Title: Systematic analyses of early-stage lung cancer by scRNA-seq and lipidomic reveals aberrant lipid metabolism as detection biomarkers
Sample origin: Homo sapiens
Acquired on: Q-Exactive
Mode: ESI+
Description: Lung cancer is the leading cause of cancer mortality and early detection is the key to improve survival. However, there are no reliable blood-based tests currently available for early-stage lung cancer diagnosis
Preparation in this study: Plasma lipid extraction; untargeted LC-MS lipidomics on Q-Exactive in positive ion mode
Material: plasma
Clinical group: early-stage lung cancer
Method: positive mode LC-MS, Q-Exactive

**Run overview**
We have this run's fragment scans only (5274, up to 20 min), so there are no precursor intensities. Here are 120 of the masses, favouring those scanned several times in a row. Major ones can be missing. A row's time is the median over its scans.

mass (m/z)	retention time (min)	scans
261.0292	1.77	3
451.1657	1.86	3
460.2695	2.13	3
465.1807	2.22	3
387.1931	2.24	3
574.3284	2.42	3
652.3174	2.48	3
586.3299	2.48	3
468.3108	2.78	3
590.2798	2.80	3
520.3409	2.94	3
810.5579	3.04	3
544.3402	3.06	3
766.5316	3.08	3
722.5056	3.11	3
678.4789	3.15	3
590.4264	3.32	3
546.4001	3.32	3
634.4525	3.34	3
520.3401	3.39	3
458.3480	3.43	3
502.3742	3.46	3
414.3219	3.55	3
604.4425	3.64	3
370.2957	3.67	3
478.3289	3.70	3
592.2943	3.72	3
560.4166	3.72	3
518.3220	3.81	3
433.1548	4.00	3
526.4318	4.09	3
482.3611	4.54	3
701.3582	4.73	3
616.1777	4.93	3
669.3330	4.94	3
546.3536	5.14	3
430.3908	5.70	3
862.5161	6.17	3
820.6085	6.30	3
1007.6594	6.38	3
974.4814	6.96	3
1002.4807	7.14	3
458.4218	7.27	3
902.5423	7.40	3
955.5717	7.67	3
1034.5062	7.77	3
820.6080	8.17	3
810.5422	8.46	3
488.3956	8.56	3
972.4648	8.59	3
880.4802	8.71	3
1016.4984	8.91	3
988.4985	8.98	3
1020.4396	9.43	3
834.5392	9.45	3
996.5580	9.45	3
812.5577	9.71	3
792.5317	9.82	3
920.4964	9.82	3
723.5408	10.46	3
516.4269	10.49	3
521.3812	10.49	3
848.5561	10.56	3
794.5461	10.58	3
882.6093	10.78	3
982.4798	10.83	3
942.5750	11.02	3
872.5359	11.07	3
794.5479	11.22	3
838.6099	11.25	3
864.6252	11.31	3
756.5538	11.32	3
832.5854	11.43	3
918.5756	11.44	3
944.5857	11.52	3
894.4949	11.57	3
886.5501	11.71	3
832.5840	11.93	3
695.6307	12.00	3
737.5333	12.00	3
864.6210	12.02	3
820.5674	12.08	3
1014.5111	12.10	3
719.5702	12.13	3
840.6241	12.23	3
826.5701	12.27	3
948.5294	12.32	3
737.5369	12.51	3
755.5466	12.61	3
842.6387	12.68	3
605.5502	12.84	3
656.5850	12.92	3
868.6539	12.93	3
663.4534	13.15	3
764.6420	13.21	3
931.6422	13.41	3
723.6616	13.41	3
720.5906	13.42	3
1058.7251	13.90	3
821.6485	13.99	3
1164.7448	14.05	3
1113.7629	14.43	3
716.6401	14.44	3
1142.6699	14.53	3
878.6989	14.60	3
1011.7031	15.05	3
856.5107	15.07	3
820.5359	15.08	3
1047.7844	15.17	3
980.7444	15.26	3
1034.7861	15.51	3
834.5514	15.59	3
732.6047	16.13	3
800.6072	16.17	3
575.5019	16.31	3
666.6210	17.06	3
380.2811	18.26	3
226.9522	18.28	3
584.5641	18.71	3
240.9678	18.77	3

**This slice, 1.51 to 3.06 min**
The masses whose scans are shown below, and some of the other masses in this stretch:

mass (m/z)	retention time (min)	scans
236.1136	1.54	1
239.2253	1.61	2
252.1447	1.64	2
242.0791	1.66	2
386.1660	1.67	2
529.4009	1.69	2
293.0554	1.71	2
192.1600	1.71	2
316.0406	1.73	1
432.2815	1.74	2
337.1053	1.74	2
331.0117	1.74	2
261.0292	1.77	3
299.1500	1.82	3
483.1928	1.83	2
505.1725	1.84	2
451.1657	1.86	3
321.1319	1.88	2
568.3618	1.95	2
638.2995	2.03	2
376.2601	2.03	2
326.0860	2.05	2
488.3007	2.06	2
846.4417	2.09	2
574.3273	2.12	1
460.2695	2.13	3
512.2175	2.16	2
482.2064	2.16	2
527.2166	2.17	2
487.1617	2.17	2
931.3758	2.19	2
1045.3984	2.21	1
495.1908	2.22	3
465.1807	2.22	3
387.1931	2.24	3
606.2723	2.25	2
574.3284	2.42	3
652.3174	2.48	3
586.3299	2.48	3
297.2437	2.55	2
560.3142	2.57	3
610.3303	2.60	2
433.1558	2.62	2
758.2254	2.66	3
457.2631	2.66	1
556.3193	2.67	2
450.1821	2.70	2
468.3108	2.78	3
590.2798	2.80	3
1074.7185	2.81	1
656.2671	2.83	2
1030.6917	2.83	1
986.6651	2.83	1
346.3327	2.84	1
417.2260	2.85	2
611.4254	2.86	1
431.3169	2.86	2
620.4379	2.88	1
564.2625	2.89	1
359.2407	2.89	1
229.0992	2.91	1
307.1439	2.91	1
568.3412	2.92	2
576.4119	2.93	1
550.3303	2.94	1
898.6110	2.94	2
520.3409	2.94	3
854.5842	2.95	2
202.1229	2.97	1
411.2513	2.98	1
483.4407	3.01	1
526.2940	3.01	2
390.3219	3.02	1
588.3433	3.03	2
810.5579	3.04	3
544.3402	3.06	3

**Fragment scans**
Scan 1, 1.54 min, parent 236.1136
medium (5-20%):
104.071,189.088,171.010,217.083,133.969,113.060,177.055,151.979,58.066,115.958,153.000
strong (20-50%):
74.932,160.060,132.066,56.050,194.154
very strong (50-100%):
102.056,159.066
Ion formula probably C9H18NO6+.
Fragment ions: 160.060 C6H10NO4+ (loss of C3H8O2); 159.066 C7H11O4+ (loss of C2H7NO2); 132.066 C5H10NO3+; 113.060 C6H9O2+; 104.071 C4H10NO2+; 102.056 C4H8NO2+; 58.066 C3H8N+; 56.050 C3H6N+

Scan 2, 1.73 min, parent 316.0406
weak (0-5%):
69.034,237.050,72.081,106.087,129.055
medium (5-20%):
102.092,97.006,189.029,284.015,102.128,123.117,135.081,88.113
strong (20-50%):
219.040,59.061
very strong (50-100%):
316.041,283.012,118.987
Ion C7H18NaO8P2+, likely [M+Na]+ of C7H18O8P2; structure open. The selected precursor is its M+1 isotope peak.

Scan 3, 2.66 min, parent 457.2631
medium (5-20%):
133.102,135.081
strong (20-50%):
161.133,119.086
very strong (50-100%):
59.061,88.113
Small ions: 161.133 C12H17+, 133.102 C10H13+, 119.086 C9H11+, 88.113 C5H14N+, 59.061 C2H7N2+. No confident formula. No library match.

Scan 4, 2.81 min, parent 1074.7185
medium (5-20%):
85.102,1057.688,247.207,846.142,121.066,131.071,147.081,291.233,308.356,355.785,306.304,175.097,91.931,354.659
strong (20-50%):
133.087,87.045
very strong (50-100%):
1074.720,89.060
Small ions: 89.060 C4H9O2+, 87.045 C4H7O2+, 85.102 C6H13+. Often a marker: 89.060 (polyethylene glycol unit); isomers are possible. No confident formula. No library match.

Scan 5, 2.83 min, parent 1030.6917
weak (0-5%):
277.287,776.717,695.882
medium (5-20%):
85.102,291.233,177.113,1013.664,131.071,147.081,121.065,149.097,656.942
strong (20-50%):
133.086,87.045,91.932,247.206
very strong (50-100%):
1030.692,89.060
[M+NH4]+ of C51H96O19; best candidate, uncertain: CCCCCCCCCc1ccc(OCCOCCOCCOCCOCCOCCOCCOCCOCCOCCOCCOCCOCCOCCOCCOCCOCCOCCO)cc1.
Ranked candidates for C51H96O19 [M+NH4]+: CCCCCCCCCc1ccc(OCCOCCOCCOCCOCCOCCOCCOCCOCCOCCOCCOCCOCCOCCOCCOCCOCCOCCO)cc1 67%; other 33%
Fragment ions: 1030.692 C51H100NO19+ (precursor); 1013.664 C51H97O19+ (loss of NH3); 291.233 C19H31O2+; 247.206 C17H27O+; 177.113 C8H17O4+; 149.097 C10H13O+; 147.081 C10H11O+; 133.086 C6H13O3+; 131.071 C6H11O3+; 121.065 C8H9O+; 89.060 C4H9O2+; 87.045 C4H7O2+; 85.102 C6H13+

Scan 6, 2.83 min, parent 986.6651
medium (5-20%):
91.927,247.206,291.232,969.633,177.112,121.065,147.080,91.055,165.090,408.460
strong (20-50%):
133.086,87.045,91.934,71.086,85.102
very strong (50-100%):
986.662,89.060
Tentatively CCCCCCCCCc1ccc(OCCOCCOCCOCCOCCOCCOCCOCCOCCOCCOCCOCCOCCOCCOCCOCCOCCO)cc1 or a related isomer (C49H92O18, [M+NH4]+). Class: Phenol ethers.
Ranked candidates for C49H92O18 [M+NH4]+: CCCCCCCCCc1ccc(OCCOCCOCCOCCOCCOCCOCCOCCOCCOCCOCCOCCOCCOCCOCCOCCOCCO)cc1 37%; CCCCCCC(C)(C)c1ccc(OCCOCCOCCOCCOCCOCCOCCOCCOCCOCCOCCOCCOCCOCCOCCOCCOCCO)cc1 8%; CCCCCC(C)(CC)c1ccc(OCCOCCOCCOCCOCCOCCOCCOCCOCCOCCOCCOCCOCCOCCOCCOCCOCCO)cc1 7%; other 48%
Fragment ions: 986.662 C49H96NO18+ (precursor); 408.460 C28H58N+; 291.232 C19H31O2+; 247.206 C17H27O+; 177.112 C8H17O4+; 147.080 C10H11O+; 133.086 C6H13O3+; 121.065 C8H9O+; 91.055 C7H7+; 89.060 C4H9O2+; 87.045 C4H7O2+; 85.102 C6H13+; 71.086 C5H11+

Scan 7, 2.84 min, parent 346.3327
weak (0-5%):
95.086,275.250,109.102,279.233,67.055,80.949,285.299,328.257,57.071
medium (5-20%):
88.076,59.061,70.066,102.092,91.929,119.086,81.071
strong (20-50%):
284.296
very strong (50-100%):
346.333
Ion C20H44NO3+, likely [M+H]+ of C20H43NO3; structure open. Class: Organonitrogen compounds. A better scan would help confirm this.
Ranked candidates: 2-[2-(2-hydroxyethoxy)ethyl-tetradecylamino]ethanol, CCCCCCCCCCCCCCN(CCO)CCOCCO as [M+H]+ 37%; tris(2-hydroxyethyl)-tetradecylazanium, CCCCCCCCCCCCCC[N+](CCO)(CCO)CCO as [M]+ 25%; other 38%
Fragment ions: 346.333 C20H44NO3+ (precursor); 284.296 C18H38NO+ (loss of C2H6O2); 119.086 C9H11+; 109.102 C8H13+; 102.092 C5H12NO+; 95.086 C7H11+; 88.076 C4H10NO+; 81.071 C6H9+; 70.066 C4H8N+; 67.055 C5H7+; 57.071 C4H9+

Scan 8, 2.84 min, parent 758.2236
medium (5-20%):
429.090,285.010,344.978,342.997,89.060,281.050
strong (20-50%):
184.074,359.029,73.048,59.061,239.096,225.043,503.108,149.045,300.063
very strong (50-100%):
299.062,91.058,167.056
Reads as siloxane background ion.

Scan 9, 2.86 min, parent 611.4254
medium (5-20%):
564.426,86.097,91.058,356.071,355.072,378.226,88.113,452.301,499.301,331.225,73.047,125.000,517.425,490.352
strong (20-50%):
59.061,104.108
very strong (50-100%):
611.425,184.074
Small ions: 104.108 C5H14NO+, 88.113 C5H14N+, 86.097 C5H12N+, 59.061 C2H7N2+. Often a marker: 104.108 (choline); isomers are possible. No confident formula. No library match.

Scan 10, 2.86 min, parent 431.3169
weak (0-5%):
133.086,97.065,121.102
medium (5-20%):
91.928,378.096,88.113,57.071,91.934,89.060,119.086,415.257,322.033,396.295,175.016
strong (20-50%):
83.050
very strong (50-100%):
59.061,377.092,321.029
Ion formula probably C27H43O4+. A better scan would help confirm this. Much of the strong signal is not assigned to this ion.

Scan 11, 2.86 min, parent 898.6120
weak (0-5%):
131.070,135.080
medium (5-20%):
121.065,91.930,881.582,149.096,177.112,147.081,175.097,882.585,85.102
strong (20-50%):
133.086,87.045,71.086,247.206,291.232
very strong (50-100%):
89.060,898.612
Tentatively CCCCCCCCCc1ccc(OCCOCCOCCOCCOCCOCCOCCOCCOCCOCCOCCOCCOCCOCCOCCO)cc1 or a related isomer (C45H84O16, [M+NH4]+). Class: Phenol ethers.
Ranked candidates for C45H84O16 [M+NH4]+: CCCCCCCCCc1ccc(OCCOCCOCCOCCOCCOCCOCCOCCOCCOCCOCCOCCOCCOCCOCCO)cc1 38%; CCCCCCCCCc1ccccc1OCCOCCOCCOCCOCCOCCOCCOCCOCCOCCOCCOCCOCCOCCOCCO 6%; CCC(C)CCC(CC)c1ccc(OCCOCCOCCOCCOCCOCCOCCOCCOCCOCCOCCOCCOCCOCCOCCO)cc1 4%; CCCCCCC(C)(C)c1ccc(OCCOCCOCCOCCOCCOCCOCCOCCOCCOCCOCCOCCOCCOCCOCCO)cc1 4%; CCCCCC(C)(CC)c1ccc(OCCOCCOCCOCCOCCOCCOCCOCCOCCOCCOCCOCCOCCOCCOCCO)cc1 3%; other 45%
Fragment ions: 898.612 C45H88NO16+ (precursor); 881.582 C45H85O16+ (loss of NH3); 291.232 C19H31O2+; 247.206 C17H27O+; 177.112 C8H17O4+; 175.097 C8H15O4+; 149.096 C10H13O+; 147.081 C10H11O+; 135.080 C9H11O+; 133.086 C6H13O3+; 131.070 C6H11O3+; 121.065 C8H9O+; 89.060 C4H9O2+; 87.045 C4H7O2+; 85.102 C6H13+; 71.086 C5H11+

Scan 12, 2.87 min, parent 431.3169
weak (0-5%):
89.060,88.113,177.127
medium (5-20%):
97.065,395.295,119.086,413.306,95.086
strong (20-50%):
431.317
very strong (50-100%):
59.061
Ion formula probably C27H43O4+. Much of the strong signal is not assigned to this ion.

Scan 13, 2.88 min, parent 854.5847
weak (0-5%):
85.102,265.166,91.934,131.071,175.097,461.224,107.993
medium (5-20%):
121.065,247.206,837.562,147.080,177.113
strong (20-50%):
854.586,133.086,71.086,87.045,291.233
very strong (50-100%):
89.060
Tentatively CCCCCCCCCc1ccc(OCCOCCOCCOCCOCCOCCOCCOCCOCCOCCOCCOCCOCCOCCO)cc1 or a related isomer (C43H80O15, [M+NH4]+).
Ranked candidates for C43H80O15 [M+NH4]+: CCCCCCCCCc1ccc(OCCOCCOCCOCCOCCOCCOCCOCCOCCOCCOCCOCCOCCOCCO)cc1 33%; CCC(C)CCC(CC)c1ccc(OCCOCCOCCOCCOCCOCCOCCOCCOCCOCCOCCOCCOCCOCCO)cc1 6%; CCCCCCC(C)(C)c1ccc(OCCOCCOCCOCCOCCOCCOCCOCCOCCOCCOCCOCCOCCOCCO)cc1 4%; other 57%
Fragment ions: 854.586 C43H84NO15+ (precursor); 837.562 C43H81O15+ (loss of NH3); 291.233 C19H31O2+; 265.166 C12H25O6+; 247.206 C17H27O+; 177.113 C8H17O4+; 133.086 C6H13O3+; 131.071 C6H11O3+; 121.065 C8H9O+; 89.060 C4H9O2+; 87.045 C4H7O2+; 85.102 C6H13+; 71.086 C5H11+

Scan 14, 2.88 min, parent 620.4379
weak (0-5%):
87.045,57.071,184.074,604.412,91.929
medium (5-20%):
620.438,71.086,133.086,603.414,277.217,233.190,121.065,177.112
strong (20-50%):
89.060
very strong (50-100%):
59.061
The ion is C32H62NO10+. Much of the strong signal is not assigned to this ion.

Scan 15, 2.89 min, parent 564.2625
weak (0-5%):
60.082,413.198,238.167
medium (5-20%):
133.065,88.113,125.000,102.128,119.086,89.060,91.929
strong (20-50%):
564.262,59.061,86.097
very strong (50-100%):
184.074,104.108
Small ions: 119.086 C9H11+, 104.108 C5H14NO+, 102.128 C6H16N+, 89.060 C4H9O2+, 88.113 C5H14N+, 86.097 C5H12N+, 59.061 C2H7N2+. Often a marker: 104.108 (choline); isomers are possible. No confident formula. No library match.

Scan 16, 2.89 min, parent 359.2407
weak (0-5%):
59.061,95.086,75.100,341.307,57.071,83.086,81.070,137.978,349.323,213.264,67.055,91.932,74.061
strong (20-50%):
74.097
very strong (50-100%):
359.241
The ion is C17H36NaO6+. Another ion of the same compound would help confirm this.

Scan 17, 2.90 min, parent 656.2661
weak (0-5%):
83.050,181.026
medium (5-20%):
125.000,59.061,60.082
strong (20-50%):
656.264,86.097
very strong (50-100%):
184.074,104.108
Small ions: 104.108 C5H14NO+, 86.097 C5H12N+, 60.082 C3H10N+, 59.061 C2H7N2+. Often a marker: 104.108 (choline); isomers are possible. No confident formula. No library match.

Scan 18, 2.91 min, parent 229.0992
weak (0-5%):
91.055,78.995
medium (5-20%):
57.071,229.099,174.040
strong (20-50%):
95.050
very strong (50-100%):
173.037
Ion C11H18O3P+, likely [M+H]+ of C11H17O3P; structure open. Class: Benzene and substituted derivatives.
Ranked candidates for C11H17O3P [M+H]+: (4-tert-butylphenoxy)-methylphosphinic acid, CC(C)(C)c1ccc(OP(C)(=O)O)cc1 10%; [butoxy(methyl)phosphoryl]oxybenzene, CCCCOP(C)(=O)Oc1ccccc1 5%; other 85%
Fragment ions: 229.099 C11H18O3P+ (precursor); 173.037 C7H10O3P+ (loss of C4H8); 91.055 C7H7+; 57.071 C4H9+

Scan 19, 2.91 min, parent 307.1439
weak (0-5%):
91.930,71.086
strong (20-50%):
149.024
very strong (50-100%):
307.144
The ion is C15H25NaO3P+. Another ion of the same compound would help confirm this.

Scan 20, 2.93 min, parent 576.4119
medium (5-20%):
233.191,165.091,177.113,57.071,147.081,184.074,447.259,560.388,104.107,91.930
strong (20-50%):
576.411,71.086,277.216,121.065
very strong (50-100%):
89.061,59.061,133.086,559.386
[M+NH4]+ of C30H54O9; best candidate, uncertain: Anapoe-X-114, CC(C)(C)CC(C)(C)c1ccc(OCCOCCOCCOCCOCCOCCOCCOCCO)cc1.
Ranked candidates for C30H54O9 [M+NH4]+: Anapoe-X-114, CC(C)(C)CC(C)(C)c1ccc(OCCOCCOCCOCCOCCOCCOCCOCCO)cc1 56%; CCCCCCCCc1ccc(OCCOCCOCCOCCOCCOCCOCCOCCO)cc1 13%; other 31%
Fragment ions: 576.411 C30H58NO9+ (precursor); 559.386 C30H55O9+ (loss of NH3); 447.259 C22H39O9+; 277.216 C18H29O2+; 233.191 C16H25O+; 177.113 C8H17O4+; 165.091 C10H13O2+; 147.081 C10H11O+; 133.086 C6H13O3+; 121.065 C8H9O+; 89.061 C4H9O2+; 71.086 C5H11+; 57.071 C4H9+

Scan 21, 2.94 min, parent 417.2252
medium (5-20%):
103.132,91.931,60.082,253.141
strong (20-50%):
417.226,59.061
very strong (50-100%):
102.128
Small ions: 102.128 C6H16N+, 60.082 C3H10N+, 59.061 C2H7N2+. No confident formula. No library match.

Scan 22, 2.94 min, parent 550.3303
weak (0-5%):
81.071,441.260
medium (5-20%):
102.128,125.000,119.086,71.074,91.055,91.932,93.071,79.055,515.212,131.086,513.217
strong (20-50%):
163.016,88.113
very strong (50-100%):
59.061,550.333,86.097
Ion formula probably C30H49NO6P+.
Fragment ions: 550.333 C30H49NO6P+ (precursor); 441.260 C27H38O3P+; 163.016 C5H8O4P+; 131.086 C10H11+; 125.000 C2H6O4P+; 119.086 C9H11+; 102.128 C6H16N+; 93.071 C7H9+; 91.055 C7H7+; 88.113 C5H14N+; 86.097 C5H12N+; 81.071 C6H9+; 79.055 C6H7+

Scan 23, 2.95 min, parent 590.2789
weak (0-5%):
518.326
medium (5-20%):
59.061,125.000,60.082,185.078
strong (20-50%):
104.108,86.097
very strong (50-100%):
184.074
Ranked ion formulas (unconfirmed): C32H45KN3O3S+ 0.53. If right, neutral C32H45N3O3S, [M+K]+. If C32H45KN3O3S+: assigned product ions: 125.000 C4H6KO2+, 104.108 C5H14NO+, 86.097 C5H12N+, 60.082 C3H10N+, 59.061 C2H7N2+. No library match.

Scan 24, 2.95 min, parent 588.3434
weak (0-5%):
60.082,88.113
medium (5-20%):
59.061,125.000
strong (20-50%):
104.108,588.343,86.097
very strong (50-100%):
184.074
Small ions: 104.108 C5H14NO+, 86.097 C5H12N+, 59.061 C2H7N2+. Often a marker: 104.108 (choline); isomers are possible. No confident formula. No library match.

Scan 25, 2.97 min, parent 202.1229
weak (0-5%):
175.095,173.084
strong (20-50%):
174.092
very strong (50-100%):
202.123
[M+H]+ of C13H15NO; best candidate, uncertain: 6-ethoxy-2,4-dimethylquinoline, CCOc1ccc2nc(C)cc(C)c2c1. Class: Quinolines and derivatives.
Ranked candidates for C13H15NO [M+H]+: 6-ethoxy-2,4-dimethylquinoline, CCOc1ccc2nc(C)cc(C)c2c1 67%; other 33%
Fragment ions: 202.123 C13H16NO+ (precursor); 174.092 C11H12NO+ (loss of C2H4)

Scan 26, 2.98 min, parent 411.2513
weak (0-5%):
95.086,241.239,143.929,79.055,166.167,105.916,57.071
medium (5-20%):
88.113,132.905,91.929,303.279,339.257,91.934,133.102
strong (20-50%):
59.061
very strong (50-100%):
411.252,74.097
The ion is C21H40KO5+. Another ion of the same compound would help confirm this. Much of the strong signal is not assigned to this ion.

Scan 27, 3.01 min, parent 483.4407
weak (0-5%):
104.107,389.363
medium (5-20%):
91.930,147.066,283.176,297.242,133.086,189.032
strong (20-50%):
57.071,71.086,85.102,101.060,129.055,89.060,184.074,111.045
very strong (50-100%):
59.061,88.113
Ion C30H59O4+, likely [M+H]+ of C30H58O4; structure open. Class: Fatty Acyls. A better scan would help confirm this.
Ranked candidates for C30H58O4 [M+H]+: bis(10-methylundecyl) hexanedioate, CC(C)CCCCCCCCCOC(=O)CCCCC(=O)OCCCCCCCCCC(C)C 21%; didodecyl hexanedioate, CCCCCCCCCCCCOC(=O)CCCCC(=O)OCCCCCCCCCCCC 8%; bis(2-ethyldecyl) hexanedioate, CCCCCCCCC(CC)COC(=O)CCCCC(=O)OCC(CC)CCCCCCCC 4%; bis(2-butyloctyl) hexanedioate, CCCCCCC(CCCC)COC(=O)CCCCC(=O)OCC(CCCC)CCCCCC 4%; other 63%
Fragment ions: 389.363 C23H49O4+ (loss of C7H10); 297.242 C18H33O3+; 147.066 C6H11O4+; 129.055 C6H9O3+; 111.045 C6H7O2+; 101.060 C5H9O2+; 85.102 C6H13+; 71.086 C5H11+; 57.071 C4H9+

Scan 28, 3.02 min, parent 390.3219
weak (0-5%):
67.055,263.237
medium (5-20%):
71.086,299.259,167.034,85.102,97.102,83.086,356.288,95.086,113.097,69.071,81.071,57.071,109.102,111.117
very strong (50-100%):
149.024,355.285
Ion C21H44NO5+, likely [M+NH4]+ of C21H40O5; structure open.
Fragment ions: 355.285 C21H39O4+ (loss of H2O + NH3); 299.259 C18H35O3+ (loss of C3H9NO2); 113.097 C7H13O+; 111.117 C8H15+; 109.102 C8H13+; 97.102 C7H13+; 95.086 C7H11+; 85.102 C6H13+; 83.086 C6H11+; 81.071 C6H9+; 71.086 C5H11+; 69.071 C5H9+; 57.071 C4H9+

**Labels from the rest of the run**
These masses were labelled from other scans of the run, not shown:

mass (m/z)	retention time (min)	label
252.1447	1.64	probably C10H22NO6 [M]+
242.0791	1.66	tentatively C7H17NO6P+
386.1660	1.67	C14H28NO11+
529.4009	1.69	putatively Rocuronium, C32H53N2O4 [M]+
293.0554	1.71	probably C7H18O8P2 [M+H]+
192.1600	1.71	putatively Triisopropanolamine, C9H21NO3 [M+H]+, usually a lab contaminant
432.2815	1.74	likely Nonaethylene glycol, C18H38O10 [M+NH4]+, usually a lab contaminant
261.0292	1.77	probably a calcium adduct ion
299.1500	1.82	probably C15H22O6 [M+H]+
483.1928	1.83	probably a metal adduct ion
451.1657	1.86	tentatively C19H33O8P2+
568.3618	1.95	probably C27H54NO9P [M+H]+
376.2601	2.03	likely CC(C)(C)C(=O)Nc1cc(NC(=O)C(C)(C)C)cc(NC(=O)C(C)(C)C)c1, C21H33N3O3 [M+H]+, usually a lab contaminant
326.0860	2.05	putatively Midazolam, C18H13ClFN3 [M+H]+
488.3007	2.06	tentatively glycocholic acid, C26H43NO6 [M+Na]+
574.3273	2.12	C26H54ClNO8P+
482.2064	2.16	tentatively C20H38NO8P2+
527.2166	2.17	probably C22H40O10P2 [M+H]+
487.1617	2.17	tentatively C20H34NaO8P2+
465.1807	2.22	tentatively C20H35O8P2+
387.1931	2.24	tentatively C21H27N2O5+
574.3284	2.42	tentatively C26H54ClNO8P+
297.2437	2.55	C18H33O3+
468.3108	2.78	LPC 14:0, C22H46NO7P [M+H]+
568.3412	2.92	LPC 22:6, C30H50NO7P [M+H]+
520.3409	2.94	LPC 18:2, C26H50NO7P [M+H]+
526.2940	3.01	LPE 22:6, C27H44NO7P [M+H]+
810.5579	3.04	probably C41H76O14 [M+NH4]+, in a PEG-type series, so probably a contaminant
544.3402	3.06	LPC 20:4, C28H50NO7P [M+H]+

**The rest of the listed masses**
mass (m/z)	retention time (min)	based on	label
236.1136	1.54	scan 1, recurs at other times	tentatively C9H18NO6+ (perhaps background, or a peak's tail)
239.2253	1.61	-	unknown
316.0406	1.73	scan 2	perhaps an isotope peak of C7H18NaO8P2+
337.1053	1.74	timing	probably [M+K]+ of the molecule that gives 299.1500 (C15H22O6)
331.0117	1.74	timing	probably [M+K]+ of the molecule that gives 293.0554 (C7H18O8P2)
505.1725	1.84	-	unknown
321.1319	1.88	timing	probably [M+Na]+ of the molecule that gives 299.1500 (C15H22O6)
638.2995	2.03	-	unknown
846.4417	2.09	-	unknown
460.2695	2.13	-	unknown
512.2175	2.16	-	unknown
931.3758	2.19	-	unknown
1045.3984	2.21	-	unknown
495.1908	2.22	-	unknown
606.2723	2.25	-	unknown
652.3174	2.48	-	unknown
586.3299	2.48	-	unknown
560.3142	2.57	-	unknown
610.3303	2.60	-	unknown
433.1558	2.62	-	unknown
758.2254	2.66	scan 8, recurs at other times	probably a siloxane background ion (perhaps background, or a peak's tail)
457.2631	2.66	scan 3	unknown
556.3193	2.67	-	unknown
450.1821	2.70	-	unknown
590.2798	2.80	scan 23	unknown
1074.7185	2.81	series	probably an ethoxylated polymer, in a series with steps of C2H4O
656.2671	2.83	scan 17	unknown
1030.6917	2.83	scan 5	tentatively CCCCCCCCCc1ccc(OCCOCCOCCOCCOCCOCCOCCOCCOCCOCCOCCOCCOCCOCCOCCOCCOCCOCCO)cc1, C51H96O19 [M+NH4]+, usually a lab contaminant
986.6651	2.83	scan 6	tentatively CCCCCCCCCc1ccc(OCCOCCOCCOCCOCCOCCOCCOCCOCCOCCOCCOCCOCCOCCOCCOCCOCCO)cc1 or an isomer, C49H92O18 [M+NH4]+, usually a lab contaminant
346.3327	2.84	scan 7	probably C20H43NO3 [M+H]+
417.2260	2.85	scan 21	unknown
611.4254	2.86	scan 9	unknown
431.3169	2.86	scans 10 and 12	tentatively C27H43O4+ (the spectrum may be mixed)
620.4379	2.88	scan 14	probably C32H62NO10+ (the spectrum may be mixed)
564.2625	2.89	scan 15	unknown
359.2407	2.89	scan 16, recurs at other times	probably C17H36NaO6+ (perhaps background, or a peak's tail)
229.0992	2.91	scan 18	probably C11H17O3P [M+H]+
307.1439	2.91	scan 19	probably C15H25NaO3P+
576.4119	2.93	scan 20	tentatively Anapoe-X-114, C30H54O9 [M+NH4]+, usually a lab contaminant
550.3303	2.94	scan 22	tentatively C30H49NO6P+
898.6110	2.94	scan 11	tentatively CCCCCCCCCc1ccc(OCCOCCOCCOCCOCCOCCOCCOCCOCCOCCOCCOCCOCCOCCOCCO)cc1 or an isomer, C45H84O16 [M+NH4]+, usually a lab contaminant
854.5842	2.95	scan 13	tentatively CCCCCCCCCc1ccc(OCCOCCOCCOCCOCCOCCOCCOCCOCCOCCOCCOCCOCCOCCO)cc1 or an isomer, C43H80O15 [M+NH4]+, usually a lab contaminant
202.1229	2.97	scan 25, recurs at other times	tentatively 6-ethoxy-2,4-dimethylquinoline, C13H15NO [M+H]+ (perhaps background, or a peak's tail)
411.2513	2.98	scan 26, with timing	probably [M+K]+ of the molecule that gives 390.3219 (C21H40O5)
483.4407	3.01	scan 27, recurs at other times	probably C30H58O4 [M+H]+ (perhaps background, or a peak's tail)
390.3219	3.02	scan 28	probably C21H40O5 [M+NH4]+
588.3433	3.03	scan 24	unknown

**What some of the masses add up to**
- At 1.71 min, 2 masses probably come from one molecule, C7H18O8P2: 293.0554 [M+H]+ and 331.0117 [M+K]+.
- At 1.82 min, 3 masses probably come from one molecule, C15H22O6: 299.1500 [M+H]+, 321.1319 [M+Na]+ and 337.1053 [M+K]+.
- At 3.02 min, 2 masses probably come from one molecule, C21H40O5: 390.3219 [M+NH4]+ and 411.2513 [M+K]+.